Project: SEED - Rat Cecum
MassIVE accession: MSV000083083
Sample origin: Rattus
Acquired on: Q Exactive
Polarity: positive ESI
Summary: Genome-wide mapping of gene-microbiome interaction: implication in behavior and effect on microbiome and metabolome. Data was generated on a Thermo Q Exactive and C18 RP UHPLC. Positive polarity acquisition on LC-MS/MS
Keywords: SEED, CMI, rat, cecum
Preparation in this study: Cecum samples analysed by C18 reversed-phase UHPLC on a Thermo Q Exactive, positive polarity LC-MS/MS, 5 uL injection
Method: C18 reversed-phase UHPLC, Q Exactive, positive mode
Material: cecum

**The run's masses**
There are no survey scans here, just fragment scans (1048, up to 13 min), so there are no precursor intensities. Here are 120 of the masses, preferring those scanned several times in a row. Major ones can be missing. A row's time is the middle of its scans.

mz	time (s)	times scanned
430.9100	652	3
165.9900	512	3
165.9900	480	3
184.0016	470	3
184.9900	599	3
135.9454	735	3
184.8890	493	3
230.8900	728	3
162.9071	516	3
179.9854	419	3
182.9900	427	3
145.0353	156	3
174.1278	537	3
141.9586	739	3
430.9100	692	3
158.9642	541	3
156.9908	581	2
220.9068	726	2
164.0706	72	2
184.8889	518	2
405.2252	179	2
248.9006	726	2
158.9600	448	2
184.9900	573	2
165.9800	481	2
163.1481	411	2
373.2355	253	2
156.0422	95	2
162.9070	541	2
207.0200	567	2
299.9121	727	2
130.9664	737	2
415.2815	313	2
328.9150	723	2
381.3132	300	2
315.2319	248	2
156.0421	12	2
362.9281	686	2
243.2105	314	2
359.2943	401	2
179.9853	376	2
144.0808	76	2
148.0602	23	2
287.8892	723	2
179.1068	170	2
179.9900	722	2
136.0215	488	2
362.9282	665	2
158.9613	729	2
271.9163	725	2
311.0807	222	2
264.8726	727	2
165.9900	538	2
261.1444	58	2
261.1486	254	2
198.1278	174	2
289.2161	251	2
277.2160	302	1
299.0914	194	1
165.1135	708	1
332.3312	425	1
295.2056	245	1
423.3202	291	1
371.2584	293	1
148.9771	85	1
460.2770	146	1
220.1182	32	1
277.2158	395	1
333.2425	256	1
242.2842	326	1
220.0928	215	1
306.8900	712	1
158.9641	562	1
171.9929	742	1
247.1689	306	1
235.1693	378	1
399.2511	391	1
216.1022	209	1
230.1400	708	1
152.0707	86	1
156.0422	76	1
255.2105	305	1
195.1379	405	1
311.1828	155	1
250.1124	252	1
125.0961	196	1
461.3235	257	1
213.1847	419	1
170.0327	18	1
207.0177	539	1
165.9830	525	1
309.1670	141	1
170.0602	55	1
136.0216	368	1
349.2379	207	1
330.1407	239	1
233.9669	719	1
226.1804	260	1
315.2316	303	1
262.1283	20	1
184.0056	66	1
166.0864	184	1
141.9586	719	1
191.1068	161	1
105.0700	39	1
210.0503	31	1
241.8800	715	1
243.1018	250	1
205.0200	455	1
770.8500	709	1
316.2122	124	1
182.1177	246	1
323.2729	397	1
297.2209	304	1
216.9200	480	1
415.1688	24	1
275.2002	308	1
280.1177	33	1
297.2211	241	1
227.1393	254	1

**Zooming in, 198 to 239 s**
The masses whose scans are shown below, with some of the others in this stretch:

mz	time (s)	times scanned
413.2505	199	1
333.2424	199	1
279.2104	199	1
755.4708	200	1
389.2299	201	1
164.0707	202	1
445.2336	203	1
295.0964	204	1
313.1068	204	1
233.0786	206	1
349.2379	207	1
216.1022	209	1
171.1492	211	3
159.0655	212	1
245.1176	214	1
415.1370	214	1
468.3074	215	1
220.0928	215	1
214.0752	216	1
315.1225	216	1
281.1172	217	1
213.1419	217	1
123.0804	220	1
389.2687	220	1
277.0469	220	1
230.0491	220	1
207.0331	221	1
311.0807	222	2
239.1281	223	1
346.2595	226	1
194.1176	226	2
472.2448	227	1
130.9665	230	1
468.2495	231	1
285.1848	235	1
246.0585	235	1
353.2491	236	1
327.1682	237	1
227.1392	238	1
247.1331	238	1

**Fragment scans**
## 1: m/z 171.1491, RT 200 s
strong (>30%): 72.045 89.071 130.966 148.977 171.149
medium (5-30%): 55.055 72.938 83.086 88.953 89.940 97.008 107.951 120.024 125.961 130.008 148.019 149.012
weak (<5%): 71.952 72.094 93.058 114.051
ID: Ion formula probably C9H19N2O+.

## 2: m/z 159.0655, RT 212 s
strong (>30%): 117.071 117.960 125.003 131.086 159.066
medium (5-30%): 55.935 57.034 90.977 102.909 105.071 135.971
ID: Ion formula probably C7H11O4+. A better scan would help confirm this.

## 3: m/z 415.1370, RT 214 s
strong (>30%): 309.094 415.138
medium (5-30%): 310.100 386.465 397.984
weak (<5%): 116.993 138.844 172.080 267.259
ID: Ion formula probably C20H24NaO8+. A better scan would help confirm this. (p = 0.86).
Peaks: m/z 309.094 C13H18NaO7+; m/z 415.138 precursor

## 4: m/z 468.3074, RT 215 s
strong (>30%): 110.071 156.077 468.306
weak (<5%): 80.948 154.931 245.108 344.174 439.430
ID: Ion formula probably C24H42N3O6+. (p = 0.65).
Peaks: m/z 110.071 C5H8N3+; m/z 156.077 C6H10N3O2+; m/z 468.306 precursor

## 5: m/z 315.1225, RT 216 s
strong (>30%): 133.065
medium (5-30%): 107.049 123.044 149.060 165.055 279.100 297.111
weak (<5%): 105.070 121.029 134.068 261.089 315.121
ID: Likely formula C18H18O5 ([M+H]+, ion C18H19O5+). (p = 0.99).
Peaks: m/z 107.049 C7H7O+; m/z 123.044 C7H7O2+; m/z 133.065 C9H9O+; m/z 149.060 C9H9O2+; m/z 165.055 C9H9O3+; m/z 297.111 C18H17O4+; m/z 315.121 precursor
Ranked candidates for C18H18O5 [M+H]+: 5-Hydroxyenterolactone, O=C1OCC(Cc2cccc(O)c2)C1Cc1cc(O)cc(O)c1 (0.26); 4'-Hydroxyenterolactone, O=C1OCC(Cc2ccc(O)c(O)c2)C1Cc1cccc(O)c1 (0.10); 4-Hydroxyenterolactone, O=C1OCC(Cc2cccc(O)c2)C1Cc1ccc(O)c(O)c1 (0.08); 6'-Hydroxyenterolactone, O=C1OCC(Cc2cc(O)ccc2O)C1Cc1cccc(O)c1 (0.04); 6-Hydroxyenterolactone, O=C1OCC(Cc2cccc(O)c2)C1Cc1cc(O)ccc1O (0.04); none of these (0.48)

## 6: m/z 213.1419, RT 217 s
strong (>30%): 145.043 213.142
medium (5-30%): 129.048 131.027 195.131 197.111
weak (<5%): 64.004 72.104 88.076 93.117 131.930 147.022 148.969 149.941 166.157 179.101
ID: Reads as inorganic or metal-containing ion. A better scan would help confirm this. (p = 0.78)

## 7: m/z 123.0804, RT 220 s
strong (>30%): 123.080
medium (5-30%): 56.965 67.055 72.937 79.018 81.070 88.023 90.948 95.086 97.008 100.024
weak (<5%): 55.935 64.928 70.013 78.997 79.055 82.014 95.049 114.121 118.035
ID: Likely formula C8H10O ([M+H]+, ion C8H11O+).

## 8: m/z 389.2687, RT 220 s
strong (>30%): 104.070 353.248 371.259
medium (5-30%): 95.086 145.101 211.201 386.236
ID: Composition C24H37O4+; not identified further. A better scan would help confirm this. (p = 0.94).
Peaks: m/z 95.086 C7H11+; m/z 145.101 C11H13+; m/z 353.248 C24H33O2+; m/z 371.259 C24H35O3+
Ranked candidates: CC12CCC(O)CC1CCC1C2CCC2(C)C(C3=COC(=O)CC3)CCC12O as [M+H]+ (0.07); 3beta,7alpha,12alpha-Trihydroxychol-5-en-24-oic Acid, CC(CCC(=O)O)C1CCC2C3C(O)C=C4CC(O)CCC4(C)C3CC(O)C12C as [M+H-H2O]+ (0.04); 3-alpha-7-beta-12-keto, CC(CCC(=O)O)C1CCC2C3C(O)CC4CC(O)CCC4(C)C3CC(=O)C12C as [M+H-H2O]+ (0.03); CC12CCC3C(CCC4(C)C(C5=CC(=O)OC5)CCC34O)C1(C)CCC(O)C2 as [M+H]+ (0.03); none of these (0.83)

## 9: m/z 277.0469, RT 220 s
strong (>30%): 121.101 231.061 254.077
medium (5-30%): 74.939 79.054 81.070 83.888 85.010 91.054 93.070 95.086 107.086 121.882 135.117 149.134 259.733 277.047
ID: Composition C15H10NaO4+; not identified further. Another ion of the same compound would help confirm this. Some main peaks are unassigned, so the spectrum may be mixed.

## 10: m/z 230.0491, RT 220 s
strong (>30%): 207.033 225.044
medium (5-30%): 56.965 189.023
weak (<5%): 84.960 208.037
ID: Reads as siloxane background ion. (p = 0.95)

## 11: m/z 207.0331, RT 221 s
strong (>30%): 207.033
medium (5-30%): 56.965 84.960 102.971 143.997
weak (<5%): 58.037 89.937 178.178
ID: Reads as inorganic or metal-containing ion. (p = 0.80)

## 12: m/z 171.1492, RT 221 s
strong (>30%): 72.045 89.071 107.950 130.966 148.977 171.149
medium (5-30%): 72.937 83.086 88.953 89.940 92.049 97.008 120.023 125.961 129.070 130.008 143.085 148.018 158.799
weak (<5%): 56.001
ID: Ion formula probably C9H19N2O+. Some main peaks are unassigned, so the spectrum may be mixed.

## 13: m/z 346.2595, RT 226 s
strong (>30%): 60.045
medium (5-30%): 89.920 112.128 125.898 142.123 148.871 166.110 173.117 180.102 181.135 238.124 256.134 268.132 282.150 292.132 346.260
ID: Ion formula probably C18H36NO5+. A better scan would help confirm this. (p = 0.65).
Peaks: m/z 60.045 C2H6NO+; m/z 142.123 C8H16NO+; m/z 173.117 C9H17O3+; m/z 180.102 C10H14NO2+; m/z 346.260 precursor

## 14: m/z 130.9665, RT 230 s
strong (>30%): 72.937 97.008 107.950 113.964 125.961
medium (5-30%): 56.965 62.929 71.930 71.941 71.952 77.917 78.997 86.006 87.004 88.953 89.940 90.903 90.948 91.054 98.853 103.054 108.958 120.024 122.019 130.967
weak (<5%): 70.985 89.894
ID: Reads as inorganic or metal-containing ion. (p = 0.80)

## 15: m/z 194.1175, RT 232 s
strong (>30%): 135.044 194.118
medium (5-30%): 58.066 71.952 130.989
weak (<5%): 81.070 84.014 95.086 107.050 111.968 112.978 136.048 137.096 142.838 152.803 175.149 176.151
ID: Likely formula C11H16NO2 ([M]+, ion C11H16NO2+). (p = 0.80).
Peaks: m/z 58.066 C3H8N+; m/z 135.044 C8H7O2+; m/z 194.118 precursor
Ranked candidates for C11H16NO2 [M]+: (4-carboxyphenyl)methyl-trimethylazanium, C[N+](C)(C)Cc1ccc(C(=O)O)cc1 (0.48); (3-carboxyphenyl)methyl-trimethylazanium, C[N+](C)(C)Cc1cccc(C(=O)O)c1 (0.03); none of these (0.49)

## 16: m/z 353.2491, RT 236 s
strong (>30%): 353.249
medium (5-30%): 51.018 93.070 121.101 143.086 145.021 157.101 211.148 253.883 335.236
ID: Low-mass fragments fit 157.101 C12H13+, 121.101 C9H13+, 93.070 C7H9+.

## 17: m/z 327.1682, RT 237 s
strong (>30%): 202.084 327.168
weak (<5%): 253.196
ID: Likely formula C17H24N2O3 ([M+Na]+, ion C17H24N2NaO3+). A better scan would help confirm this. (p = 0.72).
Peaks: m/z 202.084 C10H13NNaO2+; m/z 327.168 precursor

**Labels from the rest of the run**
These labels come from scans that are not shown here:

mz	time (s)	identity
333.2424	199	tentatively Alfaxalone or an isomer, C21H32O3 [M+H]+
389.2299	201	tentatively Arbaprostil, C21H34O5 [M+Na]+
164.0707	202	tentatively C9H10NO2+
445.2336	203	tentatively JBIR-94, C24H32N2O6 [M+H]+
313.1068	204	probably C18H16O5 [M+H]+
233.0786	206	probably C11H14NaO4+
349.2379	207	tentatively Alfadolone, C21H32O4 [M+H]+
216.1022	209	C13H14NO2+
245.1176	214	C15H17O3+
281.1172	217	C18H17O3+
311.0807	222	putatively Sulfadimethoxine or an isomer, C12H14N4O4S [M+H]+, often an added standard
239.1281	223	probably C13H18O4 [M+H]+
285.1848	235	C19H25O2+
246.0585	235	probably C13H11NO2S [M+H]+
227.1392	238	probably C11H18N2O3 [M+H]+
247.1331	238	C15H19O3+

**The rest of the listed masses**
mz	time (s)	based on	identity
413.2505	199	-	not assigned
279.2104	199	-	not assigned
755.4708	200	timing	probably [2M+Na]+ of the molecule that gives 389.2299 (tentatively Arbaprostil)
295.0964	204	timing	probably [M+H-H2O]+ of the molecule that gives 313.1068 (C18H16O5)
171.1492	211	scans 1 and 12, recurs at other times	tentatively C9H19N2O+ (perhaps background, or a peak's tail)
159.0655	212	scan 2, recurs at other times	tentatively C7H11O4+ (perhaps background, or a peak's tail)
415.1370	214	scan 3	tentatively C20H24NaO8+
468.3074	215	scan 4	tentatively C24H42N3O6+
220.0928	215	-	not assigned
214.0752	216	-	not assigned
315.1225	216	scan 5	probably C18H18O5 [M+H]+
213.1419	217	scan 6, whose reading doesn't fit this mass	not assigned
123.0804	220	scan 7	probably C8H10O [M+H]+
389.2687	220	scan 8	probably C24H37O4+
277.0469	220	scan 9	probably C15H10NaO4+ (the spectrum may be mixed)
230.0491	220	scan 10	probably a siloxane background ion
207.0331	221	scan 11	probably an inorganic or metal-containing ion
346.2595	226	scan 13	tentatively C18H36NO5+
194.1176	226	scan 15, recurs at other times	probably C11H16NO2 [M]+ (perhaps background, or a peak's tail)
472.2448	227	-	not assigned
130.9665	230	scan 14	probably an inorganic or metal-containing ion
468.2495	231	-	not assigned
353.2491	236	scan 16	not assigned
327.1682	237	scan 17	probably C17H24N2O3 [M+Na]+

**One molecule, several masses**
- At 201 s, 2 masses probably come from one molecule, tentatively Arbaprostil (C21H34O5): 389.2299 [M+Na]+ and 755.4708 [2M+Na]+.
- At 204 s, 2 masses probably come from one molecule, C18H16O5: 313.1068 [M+H]+ and 295.0964 [M+H-H2O]+.